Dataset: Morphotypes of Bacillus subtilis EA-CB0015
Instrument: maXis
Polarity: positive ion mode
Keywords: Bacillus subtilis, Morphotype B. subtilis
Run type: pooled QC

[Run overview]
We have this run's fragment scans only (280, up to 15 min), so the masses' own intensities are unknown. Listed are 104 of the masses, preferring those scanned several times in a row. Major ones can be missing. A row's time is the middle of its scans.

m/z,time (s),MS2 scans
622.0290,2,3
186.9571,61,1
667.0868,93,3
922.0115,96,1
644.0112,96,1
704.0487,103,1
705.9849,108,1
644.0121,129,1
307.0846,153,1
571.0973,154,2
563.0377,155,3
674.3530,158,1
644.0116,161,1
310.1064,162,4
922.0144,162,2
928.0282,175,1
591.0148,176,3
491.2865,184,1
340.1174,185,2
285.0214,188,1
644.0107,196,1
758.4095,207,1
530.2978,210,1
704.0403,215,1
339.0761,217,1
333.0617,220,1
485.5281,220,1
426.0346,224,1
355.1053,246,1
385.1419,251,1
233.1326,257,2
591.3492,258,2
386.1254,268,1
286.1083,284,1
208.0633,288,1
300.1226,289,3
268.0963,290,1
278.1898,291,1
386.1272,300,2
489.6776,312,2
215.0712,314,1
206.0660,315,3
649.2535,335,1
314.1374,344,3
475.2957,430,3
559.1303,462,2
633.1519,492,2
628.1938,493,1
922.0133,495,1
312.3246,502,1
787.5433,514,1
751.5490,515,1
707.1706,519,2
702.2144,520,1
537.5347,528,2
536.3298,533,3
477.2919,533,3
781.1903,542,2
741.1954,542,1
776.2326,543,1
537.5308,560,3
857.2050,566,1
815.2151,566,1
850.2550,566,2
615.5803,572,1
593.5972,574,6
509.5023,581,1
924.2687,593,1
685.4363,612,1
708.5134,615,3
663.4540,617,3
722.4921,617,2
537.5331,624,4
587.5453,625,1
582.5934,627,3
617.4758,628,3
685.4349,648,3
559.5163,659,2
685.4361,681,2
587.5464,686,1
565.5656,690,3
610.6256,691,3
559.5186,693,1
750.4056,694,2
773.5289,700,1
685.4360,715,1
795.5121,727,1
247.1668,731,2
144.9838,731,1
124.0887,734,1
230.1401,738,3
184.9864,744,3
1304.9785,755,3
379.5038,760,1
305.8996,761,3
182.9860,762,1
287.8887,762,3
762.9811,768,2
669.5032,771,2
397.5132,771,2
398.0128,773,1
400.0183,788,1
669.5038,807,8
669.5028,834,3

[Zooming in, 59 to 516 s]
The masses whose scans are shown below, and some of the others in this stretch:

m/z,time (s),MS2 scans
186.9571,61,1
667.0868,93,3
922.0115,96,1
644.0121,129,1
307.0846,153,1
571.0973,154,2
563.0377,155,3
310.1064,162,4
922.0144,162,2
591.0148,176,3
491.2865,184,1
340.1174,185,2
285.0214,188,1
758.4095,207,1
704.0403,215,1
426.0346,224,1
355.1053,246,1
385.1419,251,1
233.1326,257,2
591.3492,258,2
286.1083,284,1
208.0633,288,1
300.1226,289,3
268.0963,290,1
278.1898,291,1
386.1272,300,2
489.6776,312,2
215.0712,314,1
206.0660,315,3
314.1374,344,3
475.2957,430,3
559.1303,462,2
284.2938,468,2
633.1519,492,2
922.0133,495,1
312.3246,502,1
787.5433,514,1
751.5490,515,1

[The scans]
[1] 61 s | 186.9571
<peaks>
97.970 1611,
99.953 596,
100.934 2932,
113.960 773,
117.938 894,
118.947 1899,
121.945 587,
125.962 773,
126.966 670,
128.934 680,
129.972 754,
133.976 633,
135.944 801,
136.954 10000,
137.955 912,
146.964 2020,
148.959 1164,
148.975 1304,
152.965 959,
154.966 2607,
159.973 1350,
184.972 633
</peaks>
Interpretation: Reads as inorganic or metal-containing ion. Confidence 0.80.

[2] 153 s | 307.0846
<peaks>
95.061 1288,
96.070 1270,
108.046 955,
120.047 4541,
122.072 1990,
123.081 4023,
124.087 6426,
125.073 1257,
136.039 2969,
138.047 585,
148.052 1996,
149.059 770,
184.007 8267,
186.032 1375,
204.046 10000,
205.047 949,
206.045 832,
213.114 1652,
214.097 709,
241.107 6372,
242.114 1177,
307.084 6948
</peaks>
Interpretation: Likely Cc1cc(C)nc(NS(=O)(=O)c2ccc(NC=O)cc2)n1 (C13H14N4O3S, [M+H]+). Confidence 0.72. Likely class: Benzene and substituted derivatives.
Peak assignments:
307.084 C13H15N4O3S+ precursor
241.107 C13H13N4O+ (loss of H2O2S)
214.097 C12H12N3O+ (loss of CH3NO2S)
213.114 C12H13N4+ (loss of CH2O3S)
204.046 C6H10N3O3S+
184.007 C7H6NO3S+
136.039 C7H6NO2+
124.087 C6H10N3+
123.081 C8H11O+
122.072 C6H8N3+
120.047 C4H10NOS+
108.046 C6H6NO+
95.061 C5H7N2+
Ranked candidates for C13H14N4O3S [M+H]+:
Cc1cc(C)nc(NS(=O)(=O)c2ccc(NC=O)cc2)n1 72%
not listed 28%

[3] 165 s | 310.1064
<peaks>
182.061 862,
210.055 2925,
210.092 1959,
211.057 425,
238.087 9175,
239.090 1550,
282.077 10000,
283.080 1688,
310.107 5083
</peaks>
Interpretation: Ion formula probably C18H16NO4+. Confidence 0.58.
Peak assignments:
310.107 C18H16NO4+ precursor
282.077 C16H12NO4+ (loss of C2H4)
238.087 C15H12NO2+ (loss of C3H4O2)
210.092 C14H12NO+
210.055 C13H8NO2+
182.061 C12H8NO+

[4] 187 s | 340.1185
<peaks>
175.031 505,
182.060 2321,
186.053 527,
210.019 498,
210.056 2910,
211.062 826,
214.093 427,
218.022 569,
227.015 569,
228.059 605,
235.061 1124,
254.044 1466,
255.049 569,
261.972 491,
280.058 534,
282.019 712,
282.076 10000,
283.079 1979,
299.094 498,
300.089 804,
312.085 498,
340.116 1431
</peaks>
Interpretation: Ion formula probably C19H18NO5+. Confidence 0.73.
Peak assignments:
340.116 C19H18NO5+ precursor
312.085 C17H14NO5+ (loss of C2H4)
300.089 C16H14NO5+ (loss of C3H4)
299.094 C17H15O5+ (loss of C2H3N)
282.076 C16H12NO4+ (loss of C3H6O)
254.044 C14H8NO4+ (loss of C5H10O)
235.061 C12H11O5+
210.056 C13H8NO2+
182.060 C12H8NO+

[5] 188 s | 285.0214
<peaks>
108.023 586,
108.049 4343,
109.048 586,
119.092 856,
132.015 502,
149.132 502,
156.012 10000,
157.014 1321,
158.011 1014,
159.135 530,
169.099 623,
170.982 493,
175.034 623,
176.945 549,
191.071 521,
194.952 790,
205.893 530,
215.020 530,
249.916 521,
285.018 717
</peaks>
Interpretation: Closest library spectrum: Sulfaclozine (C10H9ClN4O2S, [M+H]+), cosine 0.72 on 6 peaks; too weak to name it.

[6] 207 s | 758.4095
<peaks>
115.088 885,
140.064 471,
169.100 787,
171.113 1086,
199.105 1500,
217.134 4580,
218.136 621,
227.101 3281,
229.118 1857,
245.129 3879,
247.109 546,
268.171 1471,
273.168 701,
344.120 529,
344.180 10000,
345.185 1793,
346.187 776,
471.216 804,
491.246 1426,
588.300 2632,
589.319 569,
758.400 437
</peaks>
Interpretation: C37H56N7O10+; most likely C37H55N7O10 as [M+H]+. No structure assigned. Confidence 0.84. Likely class: Carboxylic acids and derivatives.
Peak assignments:
471.216 C25H31N2O7+
247.109 C13H15N2O3+
245.129 C14H17N2O2+
217.134 C13H17N2O+
199.105 C4H15N4O5+
171.113 C8H15N2O2+
115.088 C5H11N2O+
Ranked candidates for C37H55N7O10 [M+H]+:
CC(NC(=O)C(N)C(C)C)C(=O)N1CCCC1C(=O)NC(Cc1ccccc1)C(=O)N1CCCC1C(=O)NC(CCC(=O)O)C(=O)NC(C(=O)O)C(C)C (in silico) 22%
not listed 78%

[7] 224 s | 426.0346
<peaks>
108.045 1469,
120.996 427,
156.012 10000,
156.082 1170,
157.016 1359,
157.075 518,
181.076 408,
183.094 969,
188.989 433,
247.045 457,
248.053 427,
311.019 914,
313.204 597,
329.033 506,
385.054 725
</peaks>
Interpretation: C15H16N5O4S3+; most likely C15H15N5O4S3 as [M+H]+. No structure assigned. Confidence 0.81.
Peak assignments:
188.989 C4H5N4OS2+
156.082 C11H10N+
156.012 C6H6NO2S+
120.996 C3H5O3S+
108.045 C6H6NO+
Ranked candidates for C15H15N5O4S3 [M+H]+:
Cc1nnc(NS(=O)(=O)c2ccc(NS(=O)(=O)c3ccc(N)cc3)cc2)s1 (in silico) 23%
not listed 77%

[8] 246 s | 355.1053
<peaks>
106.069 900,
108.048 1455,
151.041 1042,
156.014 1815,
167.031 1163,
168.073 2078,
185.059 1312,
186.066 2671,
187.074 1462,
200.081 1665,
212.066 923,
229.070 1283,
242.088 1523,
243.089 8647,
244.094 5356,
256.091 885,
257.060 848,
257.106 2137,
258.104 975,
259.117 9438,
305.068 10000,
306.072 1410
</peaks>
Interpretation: C14H19N4O5S+; most likely C14H18N4O5S as [M+H]+. No structure assigned. Confidence 0.92.
Peak assignments:
257.060 C10H13N2O4S+ (loss of C4H6N2O)
256.091 C10H14N3O5+ (loss of C4H5NS)
244.094 C9H14N3O5+
243.089 C12H11N4O2+
212.066 C8H10N3O4+
200.081 C11H10N3O+
186.066 C10H8N3O+
108.048 C3H10NOS+
106.069 C4H12NS+

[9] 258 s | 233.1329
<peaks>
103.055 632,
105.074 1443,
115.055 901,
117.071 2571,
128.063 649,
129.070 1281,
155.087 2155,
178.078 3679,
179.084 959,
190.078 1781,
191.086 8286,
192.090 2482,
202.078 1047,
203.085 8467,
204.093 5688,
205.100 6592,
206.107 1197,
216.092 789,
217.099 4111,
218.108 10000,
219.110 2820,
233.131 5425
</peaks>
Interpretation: Mass differences fit C3H6 to 191.086, C6H6 to 155.087. Tentative formulas, best first: C18H17+, score 0.87. Assuming C18H17+: fragments: 205.100 C16H13+, 203.085 C16H11+, 191.086 C15H11+, 155.087 C12H11+, 129.070 C10H9+, 117.071 C9H9+, 115.055 C9H7+, 103.055 C8H7+.

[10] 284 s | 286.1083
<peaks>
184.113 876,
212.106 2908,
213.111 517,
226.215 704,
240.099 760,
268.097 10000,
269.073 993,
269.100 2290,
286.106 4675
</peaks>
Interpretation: Likely Coumarin 343, O=C(O)c1cc2cc3c4c(c2oc1=O)CCCN4CCC3 (C16H15NO4, [M+H]+). Confidence 0.78. Likely class: Coumarins and derivatives. This scan alone may not settle the call.
Peak assignments:
286.106 C16H16NO4+ precursor
268.097 C16H14NO3+ (loss of H2O)
212.106 C14H14NO+ (loss of C2H2O3)
184.113 C13H14N+
Ranked candidates for C16H15NO4 [M+H]+:
Coumarin 343, O=C(O)c1cc2cc3c4c(c2oc1=O)CCCN4CCC3 78%
not listed 22%

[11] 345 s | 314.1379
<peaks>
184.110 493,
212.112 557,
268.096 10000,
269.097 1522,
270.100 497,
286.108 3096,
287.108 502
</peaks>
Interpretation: Likely Coumarin 314, CCOC(=O)c1cc2cc3c4c(c2oc1=O)CCCN4CCC3 (C18H19NO4, [M+H]+). Confidence 0.89. Likely class: Coumarins and derivatives. This scan alone may not settle the call.
Peak assignments:
286.108 C16H16NO4+ (loss of C2H4)
268.096 C16H14NO3+ (loss of C2H6O)
Ranked candidates for C18H19NO4 [M+H]+:
Coumarin 314, CCOC(=O)c1cc2cc3c4c(c2oc1=O)CCCN4CCC3 89%
not listed 11%

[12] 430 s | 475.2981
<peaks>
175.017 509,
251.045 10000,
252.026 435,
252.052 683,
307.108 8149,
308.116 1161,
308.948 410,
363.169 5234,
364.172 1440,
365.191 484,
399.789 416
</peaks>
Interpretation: C28H44O4P+; most likely C28H43O4P as [M+H]+. No structure assigned. Confidence 0.88. Likely class: Organic phosphoric acids and derivatives.
Peak assignments:
365.191 C20H30O4P+
307.108 C16H20O4P+
251.045 C12H12O4P+
175.017 C6H8O4P+

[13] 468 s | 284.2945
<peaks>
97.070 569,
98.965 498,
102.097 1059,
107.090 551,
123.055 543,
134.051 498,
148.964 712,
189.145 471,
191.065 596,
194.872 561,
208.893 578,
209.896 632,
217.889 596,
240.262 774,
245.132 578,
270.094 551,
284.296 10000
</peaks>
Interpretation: Ion formula probably C18H38NO+.

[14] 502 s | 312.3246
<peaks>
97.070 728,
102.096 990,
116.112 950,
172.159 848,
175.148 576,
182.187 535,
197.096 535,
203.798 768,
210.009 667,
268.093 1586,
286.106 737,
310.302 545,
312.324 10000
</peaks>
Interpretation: Composition C20H42NO+; not identified further. This scan alone may not settle the call.

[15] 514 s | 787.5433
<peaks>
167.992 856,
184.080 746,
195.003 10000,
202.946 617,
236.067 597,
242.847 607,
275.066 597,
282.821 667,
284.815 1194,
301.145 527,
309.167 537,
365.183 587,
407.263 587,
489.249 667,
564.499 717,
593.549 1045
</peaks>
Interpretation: C41H81NaO10P+; most likely C41H81O10P as [M+Na]+. No structure assigned. This scan alone may not settle the call. Confidence 0.73.
Peak assignments:
301.145 C18H21O4+
195.003 C3H9NaO6P+

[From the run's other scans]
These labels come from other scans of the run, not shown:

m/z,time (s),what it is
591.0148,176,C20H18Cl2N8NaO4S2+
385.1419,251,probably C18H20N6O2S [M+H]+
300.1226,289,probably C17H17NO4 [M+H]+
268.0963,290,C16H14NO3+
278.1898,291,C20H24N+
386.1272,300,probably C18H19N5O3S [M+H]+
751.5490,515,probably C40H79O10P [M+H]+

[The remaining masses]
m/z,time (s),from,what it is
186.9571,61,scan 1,probably an inorganic or metal-containing ion
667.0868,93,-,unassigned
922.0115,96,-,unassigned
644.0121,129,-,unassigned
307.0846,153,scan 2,"likely Cc1cc(C)nc(NS(=O)(=O)c2ccc(NC=O)cc2)n1, C13H14N4O3S [M+H]+"
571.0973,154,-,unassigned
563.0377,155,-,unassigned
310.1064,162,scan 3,tentatively C18H16NO4+
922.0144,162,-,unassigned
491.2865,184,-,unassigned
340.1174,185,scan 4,tentatively C19H18NO5+
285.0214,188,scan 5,unassigned
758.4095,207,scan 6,probably C37H55N7O10 [M+H]+
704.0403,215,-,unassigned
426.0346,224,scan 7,probably C15H15N5O4S3 [M+H]+
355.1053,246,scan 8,probably C14H18N4O5S [M+H]+
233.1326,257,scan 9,unassigned
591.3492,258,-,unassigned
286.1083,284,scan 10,"likely Coumarin 343, C16H15NO4 [M+H]+, usually a lab contaminant"
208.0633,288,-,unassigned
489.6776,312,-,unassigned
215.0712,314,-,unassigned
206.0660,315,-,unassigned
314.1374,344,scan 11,"likely Coumarin 314, C18H19NO4 [M+H]+, usually a lab contaminant"
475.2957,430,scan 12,probably C28H43O4P [M+H]+
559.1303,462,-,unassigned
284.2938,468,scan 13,tentatively C18H38NO+
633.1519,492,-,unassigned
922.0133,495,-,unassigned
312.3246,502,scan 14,probably C20H42NO+
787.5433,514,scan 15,probably C41H81O10P [M+Na]+